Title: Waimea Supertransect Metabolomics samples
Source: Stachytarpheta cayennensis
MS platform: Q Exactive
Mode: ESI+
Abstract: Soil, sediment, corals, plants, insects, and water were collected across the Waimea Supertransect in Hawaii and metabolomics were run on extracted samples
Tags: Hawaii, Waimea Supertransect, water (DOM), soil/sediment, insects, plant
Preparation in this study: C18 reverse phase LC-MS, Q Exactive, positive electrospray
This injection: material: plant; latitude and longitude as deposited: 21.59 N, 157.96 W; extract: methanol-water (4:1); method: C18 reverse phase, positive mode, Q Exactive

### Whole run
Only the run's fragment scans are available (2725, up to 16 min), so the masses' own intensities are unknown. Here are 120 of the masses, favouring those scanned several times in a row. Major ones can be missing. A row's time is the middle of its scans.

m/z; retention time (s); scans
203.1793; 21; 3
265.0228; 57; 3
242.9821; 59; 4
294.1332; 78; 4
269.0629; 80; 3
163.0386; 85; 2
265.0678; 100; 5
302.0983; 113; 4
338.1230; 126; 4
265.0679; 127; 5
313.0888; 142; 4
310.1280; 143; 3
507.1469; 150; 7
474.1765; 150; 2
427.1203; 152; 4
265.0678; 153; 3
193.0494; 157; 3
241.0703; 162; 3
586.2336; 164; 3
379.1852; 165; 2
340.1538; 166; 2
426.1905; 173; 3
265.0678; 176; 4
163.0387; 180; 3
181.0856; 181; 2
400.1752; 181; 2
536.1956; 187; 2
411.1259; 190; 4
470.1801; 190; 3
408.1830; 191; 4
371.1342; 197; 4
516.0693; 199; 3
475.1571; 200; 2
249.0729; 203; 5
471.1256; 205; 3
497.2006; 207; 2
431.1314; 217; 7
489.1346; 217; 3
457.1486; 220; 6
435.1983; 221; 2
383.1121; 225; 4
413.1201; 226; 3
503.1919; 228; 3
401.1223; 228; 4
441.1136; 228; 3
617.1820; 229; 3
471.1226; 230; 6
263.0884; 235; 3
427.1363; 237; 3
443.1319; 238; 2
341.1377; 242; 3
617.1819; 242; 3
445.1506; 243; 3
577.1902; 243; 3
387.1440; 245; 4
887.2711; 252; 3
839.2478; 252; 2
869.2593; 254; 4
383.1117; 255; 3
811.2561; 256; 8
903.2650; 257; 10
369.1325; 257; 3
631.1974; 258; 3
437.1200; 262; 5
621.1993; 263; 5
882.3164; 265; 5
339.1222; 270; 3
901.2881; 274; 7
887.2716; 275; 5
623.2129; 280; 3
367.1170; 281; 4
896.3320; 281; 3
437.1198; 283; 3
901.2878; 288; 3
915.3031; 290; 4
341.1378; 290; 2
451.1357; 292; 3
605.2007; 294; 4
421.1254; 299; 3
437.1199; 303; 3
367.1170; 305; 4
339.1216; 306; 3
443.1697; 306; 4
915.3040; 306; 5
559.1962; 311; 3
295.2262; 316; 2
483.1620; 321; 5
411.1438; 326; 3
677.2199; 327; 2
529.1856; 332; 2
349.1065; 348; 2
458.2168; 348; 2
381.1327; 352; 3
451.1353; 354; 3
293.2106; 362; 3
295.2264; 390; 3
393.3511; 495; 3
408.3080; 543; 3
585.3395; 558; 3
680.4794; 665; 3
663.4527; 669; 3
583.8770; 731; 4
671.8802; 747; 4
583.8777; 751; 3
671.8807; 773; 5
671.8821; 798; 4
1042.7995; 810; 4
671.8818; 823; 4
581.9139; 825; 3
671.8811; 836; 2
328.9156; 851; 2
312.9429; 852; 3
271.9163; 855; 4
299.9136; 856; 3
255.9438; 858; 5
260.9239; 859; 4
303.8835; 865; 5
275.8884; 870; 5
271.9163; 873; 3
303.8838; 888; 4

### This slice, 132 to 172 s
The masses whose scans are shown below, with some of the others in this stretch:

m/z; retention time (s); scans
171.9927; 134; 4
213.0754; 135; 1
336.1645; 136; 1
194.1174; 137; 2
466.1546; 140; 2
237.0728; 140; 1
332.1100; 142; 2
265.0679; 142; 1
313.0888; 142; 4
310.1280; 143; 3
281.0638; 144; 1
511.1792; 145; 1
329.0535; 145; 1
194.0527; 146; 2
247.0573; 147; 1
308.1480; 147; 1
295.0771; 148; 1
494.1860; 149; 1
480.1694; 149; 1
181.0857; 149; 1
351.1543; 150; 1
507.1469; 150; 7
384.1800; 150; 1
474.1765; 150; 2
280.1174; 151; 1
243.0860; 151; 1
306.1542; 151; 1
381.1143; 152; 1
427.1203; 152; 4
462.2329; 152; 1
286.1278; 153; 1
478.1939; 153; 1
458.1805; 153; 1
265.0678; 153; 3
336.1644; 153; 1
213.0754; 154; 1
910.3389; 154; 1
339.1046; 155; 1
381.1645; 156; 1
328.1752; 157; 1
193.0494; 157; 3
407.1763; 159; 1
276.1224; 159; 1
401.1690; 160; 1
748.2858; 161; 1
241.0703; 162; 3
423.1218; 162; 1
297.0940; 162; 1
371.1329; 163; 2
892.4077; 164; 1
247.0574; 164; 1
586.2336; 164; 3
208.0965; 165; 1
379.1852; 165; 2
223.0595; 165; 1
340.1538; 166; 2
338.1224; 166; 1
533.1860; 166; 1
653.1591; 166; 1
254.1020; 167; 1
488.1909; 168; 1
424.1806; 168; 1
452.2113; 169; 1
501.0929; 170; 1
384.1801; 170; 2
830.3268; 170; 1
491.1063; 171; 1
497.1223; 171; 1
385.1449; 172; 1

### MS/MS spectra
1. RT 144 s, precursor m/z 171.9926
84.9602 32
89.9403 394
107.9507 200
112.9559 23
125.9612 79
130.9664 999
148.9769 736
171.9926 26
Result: Likely inorganic or metal-containing ion. Confidence 0.80.

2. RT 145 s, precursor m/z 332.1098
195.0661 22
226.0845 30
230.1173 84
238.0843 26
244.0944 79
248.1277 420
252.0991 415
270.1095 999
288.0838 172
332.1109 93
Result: Ion formula probably C15H19NNaO6+. Confidence 0.60.
Peaks: 230.1173 C14H16NO2+ (loss of CH3NaO4); 244.0944 C12H15NNaO3+ (loss of C3H4O3); 248.1277 C14H18NO3+ (loss of CHNaO3); 252.0991 C14H15NNaO2+ (loss of CH4O4); 270.1095 C14H17NNaO3+ (loss of CH2O3); 288.0838 C13H15NNaO5+ (loss of C2H4O); 332.1109 C15H19NNaO6+ precursor

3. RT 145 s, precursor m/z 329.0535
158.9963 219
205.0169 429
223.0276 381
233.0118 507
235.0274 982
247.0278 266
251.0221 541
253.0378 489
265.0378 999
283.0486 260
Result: Losses from the precursor: CH2O2 to 283.0486, CH2O2 + H2O to 265.0378. Tentative formulas, best first: C10H17O10S+ 0.30. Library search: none.

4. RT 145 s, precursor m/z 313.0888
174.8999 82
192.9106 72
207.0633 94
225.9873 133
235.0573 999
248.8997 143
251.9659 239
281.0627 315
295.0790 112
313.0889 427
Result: Ion formula probably C12H18NaO8+. Another ion of the same compound would help confirm this. Confidence 0.69.
Peaks: 207.0633 C9H12NaO4+ (loss of C3H6O4); 235.0573 C10H12NaO5+ (loss of C2H6O3); 281.0627 C11H14NaO7+ (loss of CH4O); 295.0790 C12H16NaO7+ (loss of H2O); 313.0889 C12H18NaO8+ precursor

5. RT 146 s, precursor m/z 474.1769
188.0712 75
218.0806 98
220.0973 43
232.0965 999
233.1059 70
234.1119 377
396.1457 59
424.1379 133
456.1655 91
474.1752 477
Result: Ion formula probably C24H28NO9+. Confidence 0.53.
Peaks: 188.0712 C11H10NO2+; 218.0806 C12H12NO3+; 220.0973 C12H14NO3+; 232.0965 C13H14NO3+; 234.1119 C13H16NO3+; 396.1457 C22H22NO6+ (loss of C2H6O3); 456.1655 C24H26NO8+ (loss of H2O); 474.1752 C24H28NO9+ precursor

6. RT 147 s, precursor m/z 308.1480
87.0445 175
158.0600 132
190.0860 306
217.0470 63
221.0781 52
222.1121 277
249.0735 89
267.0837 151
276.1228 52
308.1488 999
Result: Ion formula probably C16H22NO5+. This scan alone may not settle the call. Confidence 0.89.
Peaks: 87.0445 C4H7O2+; 158.0600 C10H8NO+ (loss of C6H14O4); 190.0860 C11H12NO2+ (loss of C5H10O3); 222.1121 C12H16NO3+ (loss of C4H6O2); 276.1228 C15H18NO4+ (loss of CH4O); 308.1488 C16H22NO5+ precursor

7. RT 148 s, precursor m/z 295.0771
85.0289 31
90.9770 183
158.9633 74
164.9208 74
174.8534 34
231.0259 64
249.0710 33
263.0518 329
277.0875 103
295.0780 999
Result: Losses from the precursor: CH4O to 263.0518. Fragments with one fitting formula: 85.0289 C4H5O2+. No formula scored well. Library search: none.

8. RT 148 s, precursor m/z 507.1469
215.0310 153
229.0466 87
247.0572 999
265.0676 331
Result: Ion formula probably C22H28NaO12+. Confidence 0.68.
Peaks: 215.0310 C10H8NaO4+; 229.0466 C11H10NaO4+; 247.0572 C11H12NaO5+; 265.0676 C11H14NaO6+

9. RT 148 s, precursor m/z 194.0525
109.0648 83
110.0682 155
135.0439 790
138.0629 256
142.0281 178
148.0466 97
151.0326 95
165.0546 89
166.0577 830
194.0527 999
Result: The ion is C10H9O4+. What was isolated is the M+1 isotope of that ion.

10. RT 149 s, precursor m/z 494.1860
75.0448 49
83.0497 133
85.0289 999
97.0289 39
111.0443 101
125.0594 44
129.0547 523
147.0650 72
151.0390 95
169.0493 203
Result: [M+NH4]+ of C20H28O13; a weak lead is COc1cc(C(=O)O)ccc1OC1OC(CO)C(O)C(O)C1OC1OC(C)C(O)C(O)C1O or something close to it. Confidence 0.53. Likely class: Tannins.
Peaks: 75.0448 C3H7O2+; 83.0497 C5H7O+; 85.0289 C4H5O2+; 111.0443 C6H7O2+; 125.0594 C7H9O2+; 129.0547 C6H9O3+; 147.0650 C6H11O4+; 151.0390 C8H7O3+; 169.0493 C8H9O4+

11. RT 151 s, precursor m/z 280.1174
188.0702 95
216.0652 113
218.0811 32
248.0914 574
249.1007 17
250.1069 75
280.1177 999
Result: Ion formula probably C14H18NO5+. Confidence 0.88.
Peaks: 188.0702 C11H10NO2+ (loss of C3H8O3); 216.0652 C12H10NO3+; 218.0811 C12H12NO3+ (loss of C2H6O2); 248.0914 C13H14NO4+ (loss of CH4O); 250.1069 C13H16NO4+ (loss of CH2O); 280.1177 C14H18NO5+ precursor

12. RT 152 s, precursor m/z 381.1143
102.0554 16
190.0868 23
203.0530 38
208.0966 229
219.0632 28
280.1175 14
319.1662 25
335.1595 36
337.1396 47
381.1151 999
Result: Ion formula probably C16H22NaO9+. This scan alone may not settle the call.

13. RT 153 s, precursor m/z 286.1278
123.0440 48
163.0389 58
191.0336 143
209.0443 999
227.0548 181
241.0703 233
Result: C13H20NO6+; most likely C13H16O6 as [M+NH4]+. No structure assigned. Confidence 0.89.
Peaks: 123.0440 C7H7O2+ (loss of C6H13NO4); 191.0336 C10H7O4+; 209.0443 C10H9O5+; 227.0548 C10H11O6+ (loss of C3H9N); 241.0703 C11H13O6+ (loss of C2H7N)

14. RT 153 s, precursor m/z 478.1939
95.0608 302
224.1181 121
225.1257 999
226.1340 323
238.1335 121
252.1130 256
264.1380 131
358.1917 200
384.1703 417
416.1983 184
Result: Fragments with one fitting formula: 95.0608 C5H7N2+. Tentative formulas, best first: C24H29N3NaO6+ 0.09. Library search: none.

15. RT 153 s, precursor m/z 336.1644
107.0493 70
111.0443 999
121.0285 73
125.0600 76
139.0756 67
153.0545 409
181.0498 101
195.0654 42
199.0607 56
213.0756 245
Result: Fragments with one fitting formula: 153.0545 C8H9O3+, 139.0756 C8H11O2+, 125.0600 C7H9O2+, 111.0443 C6H7O2+, 107.0493 C7H7O+. No formula scored well. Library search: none.

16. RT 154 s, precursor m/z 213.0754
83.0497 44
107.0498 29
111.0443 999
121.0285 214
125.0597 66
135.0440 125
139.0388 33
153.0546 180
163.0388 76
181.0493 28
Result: The ion is C10H13O5+. Confidence 1.00.
Peaks: 83.0497 C5H7O+ (loss of C5H6O4); 111.0443 C6H7O2+ (loss of C4H6O3); 121.0285 C7H5O2+ (loss of C3H8O3); 125.0597 C7H9O2+ (loss of C3H4O3); 135.0440 C8H7O2+ (loss of C2H6O3); 153.0546 C8H9O3+ (loss of C2H4O2); 163.0388 C9H7O3+

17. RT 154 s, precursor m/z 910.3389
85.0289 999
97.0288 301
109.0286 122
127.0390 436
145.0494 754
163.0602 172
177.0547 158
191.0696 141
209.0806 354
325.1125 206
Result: C35H60NO26+; most likely C35H56O26 as [M+NH4]+. No structure assigned. Confidence 0.73.
Peaks: 85.0289 C4H5O2+; 97.0288 C5H5O2+; 109.0286 C6H5O2+; 127.0390 C6H7O3+; 145.0494 C6H9O4+; 163.0602 C6H11O5+; 177.0547 C10H9O3+; 191.0696 C11H11O3+; 209.0806 C11H13O4+; 325.1125 C12H21O10+

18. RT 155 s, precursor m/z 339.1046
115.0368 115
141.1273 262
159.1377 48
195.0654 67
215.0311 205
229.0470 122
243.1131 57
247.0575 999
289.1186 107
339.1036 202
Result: Ion formula probably C14H20NaO8+. Confidence 0.55.
Peaks: 115.0368 C3H8NaO3+; 141.1273 C9H17O+ (loss of C5H3NaO7); 195.0654 C10H11O4+ (loss of C4H9NaO4); 247.0575 C11H12NaO5+ (loss of C3H8O3); 339.1036 C14H20NaO8+ precursor

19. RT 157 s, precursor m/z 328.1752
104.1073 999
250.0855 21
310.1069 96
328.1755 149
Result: Fragments with one fitting formula: 104.1073 C5H14NO+. Commonly read as 104.1073 (choline), though other structures fit. Tentative formulas, best first: C16H26NO6+ 0.55. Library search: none.

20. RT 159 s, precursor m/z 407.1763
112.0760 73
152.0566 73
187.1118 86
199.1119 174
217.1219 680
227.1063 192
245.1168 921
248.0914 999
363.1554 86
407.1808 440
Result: Fragments with one fitting formula: 112.0760 C6H10NO+. No formula scored well. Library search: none.

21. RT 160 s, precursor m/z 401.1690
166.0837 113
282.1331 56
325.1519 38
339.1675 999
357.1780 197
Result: Ion formula probably C19H26N2NaO6+. Another ion of the same compound would help confirm this. Confidence 0.74.
Peaks: 166.0837 C7H13NNaO2+; 282.1331 C14H20NO5+ (loss of C5H6NNaO); 339.1675 C18H24N2NaO3+ (loss of CH2O3); 357.1780 C18H26N2NaO4+ (loss of CO2)

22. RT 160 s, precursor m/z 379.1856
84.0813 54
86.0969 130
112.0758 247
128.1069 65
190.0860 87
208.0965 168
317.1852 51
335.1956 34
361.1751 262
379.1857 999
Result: C19H27N2O6+; most likely C19H26N2O6 as [M+H]+. No structure assigned. Confidence 0.76.
Chance of each structure for C19H26N2O6 [M+H]+: COCC(=O)Nc1ccc2c(c1)C1CC(CC(=O)N(C)C)OC(CO)C1O2 0.33; other 0.67
Peaks: 84.0813 C5H10N+; 86.0969 C5H12N+; 112.0758 C6H10NO+; 128.1069 C7H14NO+; 190.0860 C11H12NO2+ (loss of C8H15NO4); 208.0965 C11H14NO3+ (loss of C8H13NO3); 361.1751 C19H25N2O5+ (loss of H2O); 379.1857 C19H27N2O6+ precursor

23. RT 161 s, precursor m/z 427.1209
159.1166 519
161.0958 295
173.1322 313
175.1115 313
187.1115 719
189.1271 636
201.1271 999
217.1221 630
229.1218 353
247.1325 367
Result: [M+Na]+ of C17H24O11; a weak lead is Theviridoside, COC(=O)C1=COC(OC2OC(CO)C(O)C(O)C2O)C2C(CO)=CCC12O or something close to it. Confidence 0.56.
Chance of each structure for C17H24O11 [M+Na]+: Theviridoside, COC(=O)C1=COC(OC2OC(CO)C(O)C(O)C2O)C2C(CO)=CCC12O 0.20; hastatoside, COC(=O)C1=COC(OC2OC(CO)C(O)C(O)C2O)C2C(C)CC(=O)C12O 0.06; gardenoside, COC(=O)C1=COC(OC2OC(CO)C(O)C(O)C2O)C2C1C=CC2(O)CO 0.06; COC(=O)C1=COC(OC2OC(CO)C(O)C(O)C2O)C2C1(O)CC1OC12C 0.05; other 0.63
Peaks: 159.1166 C12H15+; 161.0958 C11H13O+; 173.1322 C13H17+; 175.1115 C12H15O+; 187.1115 C13H15O+; 189.1271 C13H17O+; 201.1271 C14H17O+; 217.1221 C14H17O2+; 229.1218 C15H17O2+; 247.1325 C15H19O3+ (loss of C2H5NaO8)

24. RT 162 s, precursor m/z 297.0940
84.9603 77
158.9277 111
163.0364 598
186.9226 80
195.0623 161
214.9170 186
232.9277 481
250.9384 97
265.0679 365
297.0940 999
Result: C12H18NaO7+; most likely C12H18O7 as [M+Na]+. No structure assigned. This scan alone may not settle the call. Confidence 0.92.
Peaks: 163.0364 C7H8NaO3+ (loss of C5H10O4); 195.0623 C8H12NaO4+ (loss of C4H6O3); 265.0679 C11H14NaO6+ (loss of CH4O); 297.0940 C12H18NaO7+ precursor

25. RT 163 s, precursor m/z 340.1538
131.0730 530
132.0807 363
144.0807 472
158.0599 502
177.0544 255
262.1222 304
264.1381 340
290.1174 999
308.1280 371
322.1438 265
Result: C20H22NO4+; most likely C20H21NO4 as [M+H]+. No structure assigned. Confidence 0.91. Likely class: Indoles and derivatives.
Peaks: 131.0730 C9H9N+•; 132.0807 C9H10N+; 144.0807 C10H10N+ (loss of C10H12O4); 158.0599 C10H8NO+ (loss of C10H14O3); 177.0544 C10H9O3+ (loss of C10H13NO); 262.1222 C18H16NO+ (loss of C2H6O3); 264.1381 C18H18NO+ (loss of C2H4O3); 290.1174 C19H16NO2+; 308.1280 C19H18NO3+ (loss of CH4O); 322.1438 C20H20NO3+ (loss of H2O)

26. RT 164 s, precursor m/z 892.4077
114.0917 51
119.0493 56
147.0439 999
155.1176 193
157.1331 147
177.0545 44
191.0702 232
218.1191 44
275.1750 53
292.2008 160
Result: Ion formula probably C43H62N3O17+. Confidence 0.68.
Peaks: 114.0917 C6H12NO+; 119.0493 C8H7O+; 147.0439 C9H7O2+; 155.1176 C8H15N2O+; 157.1331 C8H17N2O+; 177.0545 C10H9O3+; 191.0702 C11H11O3+; 275.1750 C16H23N2O2+

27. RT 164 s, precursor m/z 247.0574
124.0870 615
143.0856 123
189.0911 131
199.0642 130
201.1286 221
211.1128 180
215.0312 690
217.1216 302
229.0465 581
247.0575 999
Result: Losses from the precursor: H2O to 229.0465, CH4O to 215.0312. Fragments with one fitting formula: 124.0870 C6H10N3+. No formula scored well. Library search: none.

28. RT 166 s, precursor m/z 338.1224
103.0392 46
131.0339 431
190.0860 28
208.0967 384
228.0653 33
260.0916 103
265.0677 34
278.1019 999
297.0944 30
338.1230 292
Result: Ion formula probably C16H20NO7+. Confidence 0.58.
Peaks: 103.0392 C4H7O3+; 131.0339 C5H7O4+; 208.0967 C11H14NO3+ (loss of C5H6O4); 260.0916 C14H14NO4+ (loss of C2H6O3); 278.1019 C14H16NO5+ (loss of C2H4O2); 338.1230 C16H20NO7+ precursor

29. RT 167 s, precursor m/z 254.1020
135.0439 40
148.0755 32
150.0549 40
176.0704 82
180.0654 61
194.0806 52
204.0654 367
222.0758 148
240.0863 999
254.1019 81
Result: C12H16NO5+; most likely C12H15NO5 as [M+H]+. No structure assigned. Confidence 0.82.
Peaks: 150.0549 C8H8NO2+ (loss of C4H8O3); 176.0704 C10H10NO2+ (loss of C2H6O3); 180.0654 C9H10NO3+ (loss of C3H6O2); 194.0806 C10H12NO3+ (loss of C2H4O2); 204.0654 C11H10NO3+; 222.0758 C11H12NO4+ (loss of CH4O); 240.0863 C11H14NO5+ (loss of CH2); 254.1019 C12H16NO5+ precursor

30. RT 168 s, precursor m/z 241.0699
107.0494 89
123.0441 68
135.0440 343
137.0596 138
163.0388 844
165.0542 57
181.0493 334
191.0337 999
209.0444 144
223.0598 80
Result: C11H13O6+; most likely C11H12O6 as [M+H]+. No structure assigned. Confidence 0.94.
Peaks: 107.0494 C7H7O+ (loss of C4H6O5); 123.0441 C7H7O2+ (loss of C4H6O4); 135.0440 C8H7O2+ (loss of C3H6O4); 137.0596 C8H9O2+ (loss of C3H4O4); 163.0388 C9H7O3+ (loss of C2H6O3); 165.0542 C9H9O3+ (loss of C2H4O3); 181.0493 C9H9O4+ (loss of C2H4O2); 191.0337 C10H7O4+; 209.0444 C10H9O5+ (loss of CH4O); 223.0598 C11H11O5+ (loss of H2O)

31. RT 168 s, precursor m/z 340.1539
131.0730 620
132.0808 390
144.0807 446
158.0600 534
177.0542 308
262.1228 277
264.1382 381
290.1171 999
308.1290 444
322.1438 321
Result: C20H22NO4+; most likely C20H21NO4 as [M+H]+. No structure assigned. Confidence 0.91. Likely class: Indoles and derivatives.
Peaks: 131.0730 C9H9N+•; 132.0808 C9H10N+; 144.0807 C10H10N+ (loss of C10H12O4); 158.0600 C10H8NO+ (loss of C10H14O3); 177.0542 C10H9O3+ (loss of C10H13NO); 262.1228 C18H16NO+ (loss of C2H6O3); 264.1382 C18H18NO+ (loss of C2H4O3); 290.1171 C19H16NO2+; 308.1290 C19H18NO3+ (loss of CH4O); 322.1438 C20H20NO3+ (loss of H2O)

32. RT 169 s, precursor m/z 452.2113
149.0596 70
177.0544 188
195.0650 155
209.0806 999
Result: [M+NH4]+ of C19H30O11; a weak lead is 7-O-Ethylmorroniside, CCOC1CC2C(C(=O)OC)=COC(OC3OC(CO)C(O)C(O)C3O)C2C(C)O1 or something close to it. Confidence 0.51. Likely class: Prenol lipids.
Chance of each structure for C19H30O11 [M+NH4]+: 7-O-Ethylmorroniside, CCOC1CC2C(C(=O)OC)=COC(OC3OC(CO)C(O)C(O)C3O)C2C(C)O1 0.36; Secologanin dimethyl acetal, C=CC1C(OC2OC(CO)C(O)C(O)C2O)OC=C(C(=O)OC)C1CC(OC)OC 0.04; CCOC1CC(C)(O)C2C(OC3OC(CO)C(O)C(O)C3O)OC=C(C(=O)OC)C12 (in silico) 0.04; CCOC1(C)CC(O)C2C(C(=O)OC)=COC(OC3OC(CO)C(O)C(O)C3O)C21 (in silico) 0.03; other 0.53
Peaks: 149.0596 C9H9O2+; 177.0544 C10H9O3+; 195.0650 C10H11O4+; 209.0806 C11H13O4+

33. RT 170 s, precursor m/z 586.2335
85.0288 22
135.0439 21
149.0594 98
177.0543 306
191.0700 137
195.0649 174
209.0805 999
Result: C23H40NO16+; most likely C23H36O16 as [M+NH4]+. No structure assigned. Confidence 0.99. Likely class: Prenol lipids.
Chance of each structure for C23H36O16 [M+NH4]+: COC(=O)C1=COC(OC2OC(COC3OC(CO)C(O)C(O)C3O)C(O)C(O)C2O)C2C(C)(O)CCC12O 0.12; COC(=O)C1=COC(OC2OC(COC3OC(CO)C(O)C(O)C3O)C(O)C(O)C2O)C2C(C)C(O)CC12O 0.06; other 0.82
Peaks: 149.0594 C9H9O2+; 177.0543 C10H9O3+; 191.0700 C11H11O3+; 195.0649 C10H11O4+; 209.0805 C11H13O4+

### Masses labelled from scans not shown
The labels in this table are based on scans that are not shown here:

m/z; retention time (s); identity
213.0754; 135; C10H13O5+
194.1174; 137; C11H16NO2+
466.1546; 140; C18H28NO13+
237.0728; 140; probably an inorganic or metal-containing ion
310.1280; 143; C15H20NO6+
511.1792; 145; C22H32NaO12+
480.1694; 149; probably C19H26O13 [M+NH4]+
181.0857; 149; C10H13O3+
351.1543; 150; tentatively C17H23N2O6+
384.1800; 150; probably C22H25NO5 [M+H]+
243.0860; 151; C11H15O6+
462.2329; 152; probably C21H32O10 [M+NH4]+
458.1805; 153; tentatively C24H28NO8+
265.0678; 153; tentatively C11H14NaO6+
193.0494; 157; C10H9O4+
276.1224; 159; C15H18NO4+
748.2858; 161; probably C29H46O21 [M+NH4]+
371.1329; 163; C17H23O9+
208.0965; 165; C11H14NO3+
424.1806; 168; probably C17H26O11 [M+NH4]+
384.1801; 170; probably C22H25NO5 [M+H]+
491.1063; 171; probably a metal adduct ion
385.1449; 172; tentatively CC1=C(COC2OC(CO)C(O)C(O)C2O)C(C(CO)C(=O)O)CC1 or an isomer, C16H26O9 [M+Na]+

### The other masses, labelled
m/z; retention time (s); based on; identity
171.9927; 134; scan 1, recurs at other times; probably an inorganic or metal-containing ion (perhaps background, or a peak's tail)
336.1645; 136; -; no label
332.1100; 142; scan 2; tentatively C15H19NNaO6+
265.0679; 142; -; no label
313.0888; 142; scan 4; tentatively C12H18NaO8+
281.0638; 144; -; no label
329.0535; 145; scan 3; no label
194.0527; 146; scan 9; perhaps an isotope peak of C10H9O4+
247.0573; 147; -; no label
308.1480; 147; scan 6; tentatively C16H22NO5+
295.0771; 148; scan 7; no label
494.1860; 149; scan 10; tentatively COc1cc(C(=O)O)ccc1OC1OC(CO)C(O)C(O)C1OC1OC(C)C(O)C(O)C1O or an isomer, C20H28O13 [M+NH4]+
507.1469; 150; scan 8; tentatively C22H28NaO12+
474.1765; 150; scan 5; tentatively C24H28NO9+
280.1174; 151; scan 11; tentatively C14H18NO5+
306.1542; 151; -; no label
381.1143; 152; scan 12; tentatively C16H22NaO9+
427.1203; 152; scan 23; tentatively Theviridoside or an isomer, C17H24O11 [M+Na]+
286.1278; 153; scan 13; probably C13H16O6 [M+NH4]+
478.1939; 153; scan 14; no label
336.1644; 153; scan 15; no label
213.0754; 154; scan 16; C10H13O5+
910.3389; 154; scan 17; probably C35H56O26 [M+NH4]+
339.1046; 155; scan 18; tentatively C14H20NaO8+
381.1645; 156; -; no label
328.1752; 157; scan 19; no label
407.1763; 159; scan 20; no label
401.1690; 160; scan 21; tentatively C19H26N2NaO6+
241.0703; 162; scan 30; probably C11H12O6 [M+H]+
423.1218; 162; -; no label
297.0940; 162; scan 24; probably C12H18O7 [M+Na]+
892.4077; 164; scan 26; tentatively C43H62N3O17+
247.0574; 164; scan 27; no label
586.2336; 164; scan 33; probably C23H36O16 [M+NH4]+
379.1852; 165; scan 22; probably C19H26N2O6 [M+H]+
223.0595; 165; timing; probably [M+H-H2O]+ of the molecule that gives 241.0703 (C11H12O6)
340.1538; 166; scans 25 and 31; probably C20H21NO4 [M+H]+
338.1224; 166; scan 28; tentatively C16H20NO7+
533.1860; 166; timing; probably [M+H-2H2O]+ of the molecule that gives 586.2336 (C23H36O16)
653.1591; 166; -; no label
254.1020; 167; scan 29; probably C12H15NO5 [M+H]+
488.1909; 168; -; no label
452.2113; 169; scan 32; tentatively 7-O-Ethylmorroniside or an isomer, C19H30O11 [M+NH4]+
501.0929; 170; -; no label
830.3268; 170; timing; probably [2M+NH4]+ of the molecule that gives 424.1806 (C17H26O11)
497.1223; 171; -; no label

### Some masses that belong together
- At 162 s, 2 masses probably come from one molecule, C11H12O6: 241.0703 [M+H]+ and 223.0595 [M+H-H2O]+.
- At 164 s, 2 masses probably come from one molecule, C23H36O16: 586.2336 [M+NH4]+ and 533.1860 [M+H-2H2O]+.
- At 168 s, 2 masses probably come from one molecule, C17H26O11: 424.1806 [M+NH4]+ and 830.3268 [2M+NH4]+.